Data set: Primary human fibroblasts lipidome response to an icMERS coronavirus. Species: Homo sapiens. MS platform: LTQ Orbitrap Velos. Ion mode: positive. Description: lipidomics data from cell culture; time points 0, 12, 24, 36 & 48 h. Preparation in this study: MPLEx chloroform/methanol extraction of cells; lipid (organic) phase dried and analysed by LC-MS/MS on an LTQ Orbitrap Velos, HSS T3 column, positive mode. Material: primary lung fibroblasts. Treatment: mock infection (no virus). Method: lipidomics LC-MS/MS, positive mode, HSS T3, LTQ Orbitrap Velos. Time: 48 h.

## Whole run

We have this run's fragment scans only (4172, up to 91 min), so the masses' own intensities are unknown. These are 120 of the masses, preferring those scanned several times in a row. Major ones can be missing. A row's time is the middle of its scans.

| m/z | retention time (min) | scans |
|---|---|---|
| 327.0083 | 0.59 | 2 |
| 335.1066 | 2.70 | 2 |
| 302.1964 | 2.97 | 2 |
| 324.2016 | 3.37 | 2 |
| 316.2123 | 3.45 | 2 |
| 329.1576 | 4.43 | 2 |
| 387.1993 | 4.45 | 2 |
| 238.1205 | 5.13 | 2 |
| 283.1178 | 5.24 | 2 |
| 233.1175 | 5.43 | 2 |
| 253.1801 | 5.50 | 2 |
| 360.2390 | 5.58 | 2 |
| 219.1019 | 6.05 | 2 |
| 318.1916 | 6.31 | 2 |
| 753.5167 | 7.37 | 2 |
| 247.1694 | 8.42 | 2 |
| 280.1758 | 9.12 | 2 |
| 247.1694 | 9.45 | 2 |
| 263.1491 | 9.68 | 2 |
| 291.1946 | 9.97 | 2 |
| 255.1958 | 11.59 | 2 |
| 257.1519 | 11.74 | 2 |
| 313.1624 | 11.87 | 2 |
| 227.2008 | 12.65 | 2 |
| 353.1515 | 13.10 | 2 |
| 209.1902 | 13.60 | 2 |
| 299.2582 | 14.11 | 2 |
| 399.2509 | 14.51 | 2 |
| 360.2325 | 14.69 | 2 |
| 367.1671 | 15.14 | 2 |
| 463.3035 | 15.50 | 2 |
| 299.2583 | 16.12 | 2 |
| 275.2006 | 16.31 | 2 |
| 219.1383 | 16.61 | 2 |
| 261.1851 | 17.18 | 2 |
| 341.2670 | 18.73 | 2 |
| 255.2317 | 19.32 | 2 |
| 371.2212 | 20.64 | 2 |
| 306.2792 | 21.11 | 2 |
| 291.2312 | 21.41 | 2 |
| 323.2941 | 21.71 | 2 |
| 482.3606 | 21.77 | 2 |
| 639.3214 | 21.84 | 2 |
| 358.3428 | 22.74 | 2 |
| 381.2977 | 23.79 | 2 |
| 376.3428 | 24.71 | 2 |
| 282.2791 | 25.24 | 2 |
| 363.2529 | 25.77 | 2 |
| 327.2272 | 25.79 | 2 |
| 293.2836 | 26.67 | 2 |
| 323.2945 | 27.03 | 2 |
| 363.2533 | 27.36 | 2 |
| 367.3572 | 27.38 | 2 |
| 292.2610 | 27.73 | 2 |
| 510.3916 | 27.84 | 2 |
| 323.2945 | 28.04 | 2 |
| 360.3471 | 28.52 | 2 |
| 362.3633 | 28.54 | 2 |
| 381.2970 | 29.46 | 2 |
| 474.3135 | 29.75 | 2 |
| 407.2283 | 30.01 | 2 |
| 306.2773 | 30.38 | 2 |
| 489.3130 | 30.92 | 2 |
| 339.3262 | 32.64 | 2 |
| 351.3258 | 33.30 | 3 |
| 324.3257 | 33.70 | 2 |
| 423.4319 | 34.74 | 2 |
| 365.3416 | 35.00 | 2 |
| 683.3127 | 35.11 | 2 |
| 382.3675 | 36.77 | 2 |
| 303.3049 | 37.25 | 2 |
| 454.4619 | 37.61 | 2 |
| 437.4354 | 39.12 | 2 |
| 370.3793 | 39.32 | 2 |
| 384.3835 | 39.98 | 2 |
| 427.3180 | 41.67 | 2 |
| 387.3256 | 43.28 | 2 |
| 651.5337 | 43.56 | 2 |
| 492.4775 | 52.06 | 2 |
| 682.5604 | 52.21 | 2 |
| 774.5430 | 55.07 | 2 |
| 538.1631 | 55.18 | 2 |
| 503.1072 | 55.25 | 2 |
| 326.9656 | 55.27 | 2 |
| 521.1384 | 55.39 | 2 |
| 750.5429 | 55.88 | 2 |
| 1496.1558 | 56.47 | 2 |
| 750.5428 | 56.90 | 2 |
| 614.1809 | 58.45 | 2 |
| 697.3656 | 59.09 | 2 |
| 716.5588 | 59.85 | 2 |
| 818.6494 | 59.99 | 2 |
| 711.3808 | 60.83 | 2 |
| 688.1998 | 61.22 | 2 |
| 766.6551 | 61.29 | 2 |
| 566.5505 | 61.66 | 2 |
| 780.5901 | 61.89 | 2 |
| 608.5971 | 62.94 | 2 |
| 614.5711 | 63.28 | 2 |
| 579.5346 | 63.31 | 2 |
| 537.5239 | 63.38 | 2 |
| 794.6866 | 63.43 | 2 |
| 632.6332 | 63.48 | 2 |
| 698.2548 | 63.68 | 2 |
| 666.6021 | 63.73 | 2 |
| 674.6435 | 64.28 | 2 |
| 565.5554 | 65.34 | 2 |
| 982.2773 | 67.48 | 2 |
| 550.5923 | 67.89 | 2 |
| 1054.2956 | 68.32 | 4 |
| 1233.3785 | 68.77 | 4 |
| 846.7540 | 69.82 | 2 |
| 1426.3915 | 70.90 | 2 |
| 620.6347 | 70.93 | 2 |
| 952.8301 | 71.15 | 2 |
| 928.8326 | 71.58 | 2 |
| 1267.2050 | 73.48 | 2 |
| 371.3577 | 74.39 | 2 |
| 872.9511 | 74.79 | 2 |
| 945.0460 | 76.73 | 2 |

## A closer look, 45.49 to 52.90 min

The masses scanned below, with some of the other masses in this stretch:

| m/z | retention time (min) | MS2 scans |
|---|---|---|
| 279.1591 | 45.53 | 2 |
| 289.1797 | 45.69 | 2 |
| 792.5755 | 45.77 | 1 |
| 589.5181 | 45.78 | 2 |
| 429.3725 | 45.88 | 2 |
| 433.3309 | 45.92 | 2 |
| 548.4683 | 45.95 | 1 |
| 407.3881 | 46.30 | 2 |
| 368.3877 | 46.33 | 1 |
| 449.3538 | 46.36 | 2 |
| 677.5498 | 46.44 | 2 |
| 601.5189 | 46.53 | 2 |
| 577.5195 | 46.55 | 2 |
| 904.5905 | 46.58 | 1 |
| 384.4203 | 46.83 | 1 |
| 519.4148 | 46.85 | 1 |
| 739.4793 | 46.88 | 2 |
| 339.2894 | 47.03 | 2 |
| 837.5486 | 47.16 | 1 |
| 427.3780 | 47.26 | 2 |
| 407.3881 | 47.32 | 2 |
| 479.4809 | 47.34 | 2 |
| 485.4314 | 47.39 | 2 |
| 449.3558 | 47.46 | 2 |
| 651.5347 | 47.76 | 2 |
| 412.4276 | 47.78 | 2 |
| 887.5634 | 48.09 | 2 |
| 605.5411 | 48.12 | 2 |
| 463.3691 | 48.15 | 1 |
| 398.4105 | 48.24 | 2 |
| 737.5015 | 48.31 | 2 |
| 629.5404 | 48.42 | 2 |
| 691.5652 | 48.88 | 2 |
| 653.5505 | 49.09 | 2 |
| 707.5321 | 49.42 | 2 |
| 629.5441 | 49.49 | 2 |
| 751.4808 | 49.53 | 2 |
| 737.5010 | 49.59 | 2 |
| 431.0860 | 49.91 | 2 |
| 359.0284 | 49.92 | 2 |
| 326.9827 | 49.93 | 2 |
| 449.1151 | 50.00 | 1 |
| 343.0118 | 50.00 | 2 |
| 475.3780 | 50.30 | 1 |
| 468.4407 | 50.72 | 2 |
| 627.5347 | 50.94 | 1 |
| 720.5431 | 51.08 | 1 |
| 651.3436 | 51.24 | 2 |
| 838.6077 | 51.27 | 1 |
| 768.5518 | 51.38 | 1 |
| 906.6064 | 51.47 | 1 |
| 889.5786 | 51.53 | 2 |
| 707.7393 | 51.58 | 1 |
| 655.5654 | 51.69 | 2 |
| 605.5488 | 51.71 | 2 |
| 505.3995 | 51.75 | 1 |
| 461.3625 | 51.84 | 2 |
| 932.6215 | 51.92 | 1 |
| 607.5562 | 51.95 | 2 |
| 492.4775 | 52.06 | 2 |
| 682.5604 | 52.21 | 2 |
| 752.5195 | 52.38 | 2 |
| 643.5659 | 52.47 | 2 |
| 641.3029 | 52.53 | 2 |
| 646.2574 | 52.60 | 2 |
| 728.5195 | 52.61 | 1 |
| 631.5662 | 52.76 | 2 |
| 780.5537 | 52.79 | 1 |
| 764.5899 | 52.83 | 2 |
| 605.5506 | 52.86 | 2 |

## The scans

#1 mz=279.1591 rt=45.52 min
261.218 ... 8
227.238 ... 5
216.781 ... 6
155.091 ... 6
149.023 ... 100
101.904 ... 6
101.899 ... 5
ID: C16H23O4+; most likely C16H22O4 as [M+H]+. No structure assigned. Estimated probability 0.95. Class: Benzene and substituted derivatives.
Assigned peaks: m/z 149.023 C8H5O3+

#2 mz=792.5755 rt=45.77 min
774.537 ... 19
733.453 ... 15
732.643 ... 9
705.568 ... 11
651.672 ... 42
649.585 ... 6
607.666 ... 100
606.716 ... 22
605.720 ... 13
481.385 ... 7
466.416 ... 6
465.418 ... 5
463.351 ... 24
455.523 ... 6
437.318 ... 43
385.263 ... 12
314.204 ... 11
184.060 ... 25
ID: Best ion formula, uncertain: C42H83NO10P+. Much of the strong signal is not assigned to this ion.

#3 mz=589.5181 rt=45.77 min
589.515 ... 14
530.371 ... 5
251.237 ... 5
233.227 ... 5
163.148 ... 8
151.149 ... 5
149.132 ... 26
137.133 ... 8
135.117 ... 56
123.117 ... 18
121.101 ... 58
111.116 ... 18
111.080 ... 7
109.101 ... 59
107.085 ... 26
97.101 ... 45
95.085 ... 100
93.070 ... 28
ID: C38H69O4+; most likely C38H70O5 as [M+H-H2O]+. No structure assigned. Estimated probability 0.93.
Assigned peaks: m/z 93.070 C7H9+ | m/z 95.085 C7H11+ | m/z 97.101 C7H13+ | m/z 107.085 C8H11+ | m/z 109.101 C8H13+ | m/z 111.080 C7H11O+ | m/z 111.116 C8H15+ | m/z 121.101 C9H13+ | m/z 123.117 C9H15+ | m/z 135.117 C10H15+ | m/z 137.133 C10H17+ | m/z 149.132 C11H17+ | m/z 151.149 C11H19+ | m/z 163.148 C12H19+ | m/z 233.227 C17H29+ | m/z 251.237 C17H31O+ | m/z 589.515 precursor

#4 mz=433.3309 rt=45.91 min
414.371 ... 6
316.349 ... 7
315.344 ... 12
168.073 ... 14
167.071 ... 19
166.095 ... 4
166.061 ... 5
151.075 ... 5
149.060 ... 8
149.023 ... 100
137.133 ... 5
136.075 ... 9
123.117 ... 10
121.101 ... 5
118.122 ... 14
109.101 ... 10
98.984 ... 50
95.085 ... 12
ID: Composition C27H45O4+; not identified further. Estimated probability 0.93. Class: Benzene and substituted derivatives.
Assigned peaks: m/z 95.085 C7H11+ | m/z 109.101 C8H13+ | m/z 121.101 C9H13+ | m/z 123.117 C9H15+ | m/z 137.133 C10H17+ | m/z 149.023 C8H5O3+ | m/z 149.060 C9H9O2+ | m/z 151.075 C9H11O2+ | m/z 167.071 C9H11O3+

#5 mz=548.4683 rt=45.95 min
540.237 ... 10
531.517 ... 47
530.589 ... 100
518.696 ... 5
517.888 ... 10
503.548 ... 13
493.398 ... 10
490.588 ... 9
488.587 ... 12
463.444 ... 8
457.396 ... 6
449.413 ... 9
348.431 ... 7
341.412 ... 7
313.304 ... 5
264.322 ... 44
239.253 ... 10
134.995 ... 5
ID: Composition C34H62NO4+; not identified further. This scan alone may not settle the call. Much of the strong signal is not assigned to this ion.

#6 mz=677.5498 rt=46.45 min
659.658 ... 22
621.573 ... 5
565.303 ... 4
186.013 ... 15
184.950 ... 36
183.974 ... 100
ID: Likely inorganic or metal-containing ion. Estimated probability 0.65.

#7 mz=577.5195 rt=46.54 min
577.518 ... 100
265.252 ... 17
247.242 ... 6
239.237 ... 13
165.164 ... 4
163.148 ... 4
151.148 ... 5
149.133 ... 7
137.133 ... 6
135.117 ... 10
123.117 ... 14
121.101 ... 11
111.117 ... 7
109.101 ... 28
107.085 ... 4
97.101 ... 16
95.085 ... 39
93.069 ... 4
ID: Composition C37H69O4+; not identified further. Estimated probability 1.00.
Assigned peaks: m/z 93.069 C7H9+ | m/z 95.085 C7H11+ | m/z 97.101 C7H13+ | m/z 107.085 C8H11+ | m/z 109.101 C8H13+ | m/z 111.117 C8H15+ | m/z 121.101 C9H13+ | m/z 123.117 C9H15+ | m/z 135.117 C10H15+ | m/z 137.133 C10H17+ | m/z 149.133 C11H17+ | m/z 151.148 C11H19+ | m/z 163.148 C12H19+ | m/z 165.164 C12H21+ | m/z 239.237 C16H31O+ | m/z 247.242 C18H31+ | m/z 265.252 C18H33O+ | m/z 577.518 precursor

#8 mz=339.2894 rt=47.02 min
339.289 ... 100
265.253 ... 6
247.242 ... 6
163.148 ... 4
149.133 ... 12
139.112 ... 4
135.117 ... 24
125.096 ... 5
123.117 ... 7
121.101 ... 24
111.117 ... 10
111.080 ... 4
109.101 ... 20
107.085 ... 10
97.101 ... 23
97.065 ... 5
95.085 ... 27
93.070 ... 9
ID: Composition C21H39O3+; not identified further. Estimated probability 1.00.
Assigned peaks: m/z 93.070 C7H9+ | m/z 95.085 C7H11+ | m/z 97.065 C6H9O+ | m/z 97.101 C7H13+ | m/z 107.085 C8H11+ | m/z 109.101 C8H13+ | m/z 111.080 C7H11O+ | m/z 111.117 C8H15+ | m/z 121.101 C9H13+ | m/z 123.117 C9H15+ | m/z 125.096 C8H13O+ | m/z 135.117 C10H15+ | m/z 139.112 C9H15O+ | m/z 149.133 C11H17+ | m/z 163.148 C12H19+ | m/z 247.242 C18H31+ | m/z 265.253 C18H33O+ | m/z 339.289 precursor

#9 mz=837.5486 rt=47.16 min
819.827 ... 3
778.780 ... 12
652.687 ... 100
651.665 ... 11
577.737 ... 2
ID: Best ion formula, uncertain: C43H82O13P+. This ion alone may not settle the call. Much of the strong signal is not assigned to this ion.

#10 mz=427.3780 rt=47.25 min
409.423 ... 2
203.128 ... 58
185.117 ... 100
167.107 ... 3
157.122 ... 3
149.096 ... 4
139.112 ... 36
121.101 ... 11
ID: C26H51O4+; most likely C26H50O4 as [M+H]+. No structure assigned. Estimated probability 1.00. Class: Fatty Acyls.
Assigned peaks: m/z 121.101 C9H13+ | m/z 139.112 C9H15O+ | m/z 185.117 C10H17O3+ | m/z 203.128 C10H19O4+
Possible structures for C26H50O4 [M+H]+ (probability): 0.22 bis (2ethylhexyl) sebacate, CCCCC(CC)COC(=O)CCCCCCCCC(=O)OCC(CC)CCCC | 0.09 Dioctyl sebacate, CCCCCCCCOC(=O)CCCCCCCCC(=O)OCCCCCCCC | 0.69 not listed

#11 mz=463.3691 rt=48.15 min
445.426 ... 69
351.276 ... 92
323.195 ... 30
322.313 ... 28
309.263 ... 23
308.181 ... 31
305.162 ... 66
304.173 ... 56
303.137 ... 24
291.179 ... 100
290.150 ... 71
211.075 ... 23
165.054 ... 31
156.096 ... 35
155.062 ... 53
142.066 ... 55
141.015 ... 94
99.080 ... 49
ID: By mass alone: 142.066 C10H8N+, 99.080 C6H11O+. No formula scored well. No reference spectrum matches.

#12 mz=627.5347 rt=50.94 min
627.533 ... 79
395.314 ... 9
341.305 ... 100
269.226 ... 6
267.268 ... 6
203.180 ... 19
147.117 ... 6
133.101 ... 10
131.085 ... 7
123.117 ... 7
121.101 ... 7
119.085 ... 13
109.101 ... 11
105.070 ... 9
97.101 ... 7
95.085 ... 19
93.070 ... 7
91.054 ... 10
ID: Best ion formula, uncertain: C41H71O4+.
Assigned peaks: m/z 91.054 C7H7+ | m/z 93.070 C7H9+ | m/z 95.085 C7H11+ | m/z 97.101 C7H13+ | m/z 105.070 C8H9+ | m/z 109.101 C8H13+ | m/z 119.085 C9H11+ | m/z 121.101 C9H13+ | m/z 123.117 C9H15+ | m/z 131.085 C10H11+ | m/z 133.101 C10H13+ | m/z 147.117 C11H15+ | m/z 203.180 C15H23+ | m/z 267.268 C18H35O+ | m/z 269.226 C20H29+ | m/z 341.305 C21H41O3+ | m/z 395.314 C24H43O4+ | m/z 627.533 precursor

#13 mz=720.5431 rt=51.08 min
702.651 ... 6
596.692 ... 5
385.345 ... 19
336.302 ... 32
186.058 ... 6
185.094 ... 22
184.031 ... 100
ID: Ranked ion formulas (unconfirmed): C39H80NO6P2+ 0.17. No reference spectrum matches.

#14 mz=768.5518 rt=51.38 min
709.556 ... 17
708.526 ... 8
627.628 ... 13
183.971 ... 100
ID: Best ion formula, uncertain: C43H79NO8P+. This scan alone may not settle the call. Much of the strong signal is not assigned to this ion.

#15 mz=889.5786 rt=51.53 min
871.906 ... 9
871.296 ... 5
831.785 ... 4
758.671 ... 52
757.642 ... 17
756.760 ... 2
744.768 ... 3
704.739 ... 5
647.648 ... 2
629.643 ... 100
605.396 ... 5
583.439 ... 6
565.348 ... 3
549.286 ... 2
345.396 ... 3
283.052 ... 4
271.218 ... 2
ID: Best ion formula, uncertain: C47H86O13P+. This ion alone may not settle the call. Much of the strong signal is not assigned to this ion.

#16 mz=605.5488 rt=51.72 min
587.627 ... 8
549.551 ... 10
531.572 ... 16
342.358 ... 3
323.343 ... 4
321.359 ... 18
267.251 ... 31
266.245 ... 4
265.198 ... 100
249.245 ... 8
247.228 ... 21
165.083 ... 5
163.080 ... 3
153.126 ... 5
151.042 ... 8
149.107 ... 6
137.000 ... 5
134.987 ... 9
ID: Composition C39H73O4+; not identified further. This scan alone may not settle the call. Much of the strong signal is not assigned to this ion.

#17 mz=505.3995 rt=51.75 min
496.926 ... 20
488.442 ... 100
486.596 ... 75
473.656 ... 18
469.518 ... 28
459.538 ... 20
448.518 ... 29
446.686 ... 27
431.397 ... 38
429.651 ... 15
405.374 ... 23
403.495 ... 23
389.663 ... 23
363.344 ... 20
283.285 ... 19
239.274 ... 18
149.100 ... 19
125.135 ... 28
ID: Best ion formula, uncertain: C30H53N2O4+. This scan alone may not settle the call. Much of the strong signal is not assigned to this ion.

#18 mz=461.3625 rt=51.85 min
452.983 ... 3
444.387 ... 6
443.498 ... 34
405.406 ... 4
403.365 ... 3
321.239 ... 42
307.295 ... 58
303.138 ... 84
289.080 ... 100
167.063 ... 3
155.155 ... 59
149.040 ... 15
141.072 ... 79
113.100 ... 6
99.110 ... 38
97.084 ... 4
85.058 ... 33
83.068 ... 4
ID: Composition C29H49O4+; not identified further. This scan alone may not settle the call. Much of the strong signal is not assigned to this ion.

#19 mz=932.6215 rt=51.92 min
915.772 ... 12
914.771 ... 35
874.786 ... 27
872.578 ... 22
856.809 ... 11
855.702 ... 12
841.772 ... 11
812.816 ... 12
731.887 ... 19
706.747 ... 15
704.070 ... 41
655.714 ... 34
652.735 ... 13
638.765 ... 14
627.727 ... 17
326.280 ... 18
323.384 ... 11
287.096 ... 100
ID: Tentatively the lipid PI 40:4 (C49H87O13P, [M+NH4]+). Much of the strong signal is not assigned to this ion.

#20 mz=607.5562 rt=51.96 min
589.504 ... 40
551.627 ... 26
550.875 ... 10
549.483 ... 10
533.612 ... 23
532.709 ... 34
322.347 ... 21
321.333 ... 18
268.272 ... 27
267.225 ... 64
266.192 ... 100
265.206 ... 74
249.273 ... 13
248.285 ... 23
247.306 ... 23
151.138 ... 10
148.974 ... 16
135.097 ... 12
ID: Best ion formula, uncertain: C39H73O4+. What was isolated is the M+2 isotope of that ion.

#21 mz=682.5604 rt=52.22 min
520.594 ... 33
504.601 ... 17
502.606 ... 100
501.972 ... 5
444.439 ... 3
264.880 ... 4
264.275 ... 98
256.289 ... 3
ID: Best ion formula, uncertain: C40H76NO7+. Much of the strong signal is not assigned to this ion.

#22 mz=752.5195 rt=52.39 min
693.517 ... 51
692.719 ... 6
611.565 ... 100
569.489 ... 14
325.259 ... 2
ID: Best ion formula, uncertain: C42H75NO8P+. This scan alone may not settle the call. Estimated probability 0.66.
Assigned peaks: m/z 611.565 C41H73NO2+•

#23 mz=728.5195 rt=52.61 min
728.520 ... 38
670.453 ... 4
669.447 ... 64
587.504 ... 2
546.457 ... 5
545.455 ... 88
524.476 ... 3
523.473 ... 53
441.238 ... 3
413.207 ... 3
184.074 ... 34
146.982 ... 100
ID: C38H76NNaO8P+; most likely C38H76NO8P as [M+Na]+. No structure assigned. Estimated probability 0.89. Class: Glycerophospholipids.
Assigned peaks: m/z 146.982 C2H5NaO4P+ | m/z 523.473 C33H63O4+ | m/z 669.447 C35H67NaO8P+ | m/z 728.520 precursor

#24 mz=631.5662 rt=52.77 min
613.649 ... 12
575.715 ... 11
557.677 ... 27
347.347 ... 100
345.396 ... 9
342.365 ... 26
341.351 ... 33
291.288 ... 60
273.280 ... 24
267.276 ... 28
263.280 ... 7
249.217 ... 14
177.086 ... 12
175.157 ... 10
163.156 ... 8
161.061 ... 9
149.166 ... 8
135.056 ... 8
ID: Composition C41H75O4+; not identified further. This scan alone may not settle the call. Much of the strong signal is not assigned to this ion.

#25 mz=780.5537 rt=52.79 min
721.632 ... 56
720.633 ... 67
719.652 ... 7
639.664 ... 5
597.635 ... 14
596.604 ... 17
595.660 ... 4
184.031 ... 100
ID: Best ion formula, uncertain: C44H79NO8P+. Much of the strong signal is not assigned to this ion.

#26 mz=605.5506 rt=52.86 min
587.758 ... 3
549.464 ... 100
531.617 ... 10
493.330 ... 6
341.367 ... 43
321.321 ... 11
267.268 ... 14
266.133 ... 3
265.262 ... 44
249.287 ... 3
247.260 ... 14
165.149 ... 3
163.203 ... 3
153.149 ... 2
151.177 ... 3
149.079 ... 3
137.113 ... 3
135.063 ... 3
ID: Composition C39H73O4+; not identified further. This scan alone may not settle the call. Much of the strong signal is not assigned to this ion.

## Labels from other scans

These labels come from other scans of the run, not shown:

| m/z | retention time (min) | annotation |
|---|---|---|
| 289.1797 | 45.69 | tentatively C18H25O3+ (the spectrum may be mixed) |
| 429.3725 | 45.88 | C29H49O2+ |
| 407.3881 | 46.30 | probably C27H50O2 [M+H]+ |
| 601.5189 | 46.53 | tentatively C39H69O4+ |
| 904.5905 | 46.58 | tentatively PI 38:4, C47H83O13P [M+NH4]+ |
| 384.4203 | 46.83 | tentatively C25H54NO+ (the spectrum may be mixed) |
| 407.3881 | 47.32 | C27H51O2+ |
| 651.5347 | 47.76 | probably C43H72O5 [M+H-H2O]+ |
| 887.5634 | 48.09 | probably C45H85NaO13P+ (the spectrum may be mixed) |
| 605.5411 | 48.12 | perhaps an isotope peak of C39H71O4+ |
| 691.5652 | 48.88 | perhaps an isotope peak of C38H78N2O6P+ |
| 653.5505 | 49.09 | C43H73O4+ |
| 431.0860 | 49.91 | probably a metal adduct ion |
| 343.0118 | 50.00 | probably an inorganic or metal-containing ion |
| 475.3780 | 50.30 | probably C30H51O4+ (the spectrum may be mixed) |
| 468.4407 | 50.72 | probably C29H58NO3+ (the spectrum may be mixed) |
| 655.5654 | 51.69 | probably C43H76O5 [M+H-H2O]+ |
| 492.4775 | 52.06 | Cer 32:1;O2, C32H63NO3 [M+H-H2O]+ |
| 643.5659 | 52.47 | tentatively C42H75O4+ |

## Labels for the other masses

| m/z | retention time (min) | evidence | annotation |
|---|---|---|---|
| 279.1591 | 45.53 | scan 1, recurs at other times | probably C16H22O4 [M+H]+ (perhaps background, or a peak's tail) |
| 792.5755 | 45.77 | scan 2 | tentatively C42H83NO10P+ (the spectrum may be mixed) |
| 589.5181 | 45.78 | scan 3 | probably C38H70O5 [M+H-H2O]+ |
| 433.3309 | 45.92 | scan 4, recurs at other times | C27H45O4+ (perhaps background, or a peak's tail) |
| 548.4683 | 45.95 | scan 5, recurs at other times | probably C34H62NO4+ (the spectrum may be mixed) (perhaps background, or a peak's tail) |
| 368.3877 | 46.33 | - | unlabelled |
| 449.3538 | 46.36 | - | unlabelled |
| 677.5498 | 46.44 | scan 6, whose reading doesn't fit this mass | unlabelled |
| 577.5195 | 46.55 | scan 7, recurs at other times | C37H69O4+ (perhaps background, or a peak's tail) |
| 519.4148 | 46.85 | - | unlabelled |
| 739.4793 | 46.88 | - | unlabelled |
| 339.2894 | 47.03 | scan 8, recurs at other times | C21H39O3+ (perhaps background, or a peak's tail) |
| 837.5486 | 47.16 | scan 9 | tentatively C43H82O13P+ (the spectrum may be mixed) |
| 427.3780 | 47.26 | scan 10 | probably C26H50O4 [M+H]+ |
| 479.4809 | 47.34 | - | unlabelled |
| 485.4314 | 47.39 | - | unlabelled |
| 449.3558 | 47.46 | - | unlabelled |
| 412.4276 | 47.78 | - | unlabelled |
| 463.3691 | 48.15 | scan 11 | unlabelled |
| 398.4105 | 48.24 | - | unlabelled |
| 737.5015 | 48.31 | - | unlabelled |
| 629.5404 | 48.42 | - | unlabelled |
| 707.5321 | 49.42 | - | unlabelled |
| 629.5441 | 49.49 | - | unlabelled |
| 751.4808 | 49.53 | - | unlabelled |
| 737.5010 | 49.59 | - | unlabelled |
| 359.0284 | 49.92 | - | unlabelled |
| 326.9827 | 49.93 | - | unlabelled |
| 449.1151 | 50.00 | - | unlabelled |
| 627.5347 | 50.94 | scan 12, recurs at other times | tentatively C41H71O4+ (perhaps background, or a peak's tail) |
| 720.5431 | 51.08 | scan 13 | unlabelled |
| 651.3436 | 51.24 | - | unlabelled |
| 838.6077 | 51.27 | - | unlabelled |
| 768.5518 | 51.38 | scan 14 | tentatively C43H79NO8P+ (the spectrum may be mixed) |
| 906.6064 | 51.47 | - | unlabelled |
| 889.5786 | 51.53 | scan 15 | tentatively C47H86O13P+ (the spectrum may be mixed) |
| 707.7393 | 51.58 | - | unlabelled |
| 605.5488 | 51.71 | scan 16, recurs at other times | probably C39H73O4+ (the spectrum may be mixed) (perhaps background, or a peak's tail) |
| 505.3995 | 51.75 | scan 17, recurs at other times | tentatively C30H53N2O4+ (the spectrum may be mixed) (perhaps background, or a peak's tail) |
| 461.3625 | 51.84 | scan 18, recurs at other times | probably C29H49O4+ (the spectrum may be mixed) (perhaps background, or a peak's tail) |
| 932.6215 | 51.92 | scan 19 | tentatively PI 40:4, C49H87O13P [M+NH4]+ (the spectrum may be mixed) |
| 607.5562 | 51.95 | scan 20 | perhaps an isotope peak of C39H73O4+ |
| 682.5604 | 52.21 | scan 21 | tentatively C40H76NO7+ (the spectrum may be mixed) |
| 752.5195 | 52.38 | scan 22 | tentatively C42H75NO8P+ |
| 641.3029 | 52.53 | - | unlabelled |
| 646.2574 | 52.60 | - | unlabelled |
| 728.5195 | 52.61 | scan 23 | probably C38H76NO8P [M+Na]+ |
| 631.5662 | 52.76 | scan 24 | probably C41H75O4+ (the spectrum may be mixed) |
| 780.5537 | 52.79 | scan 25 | tentatively C44H79NO8P+ (the spectrum may be mixed) |
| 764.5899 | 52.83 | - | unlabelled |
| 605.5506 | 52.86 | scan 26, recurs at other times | probably C39H73O4+ (the spectrum may be mixed) (perhaps background, or a peak's tail) |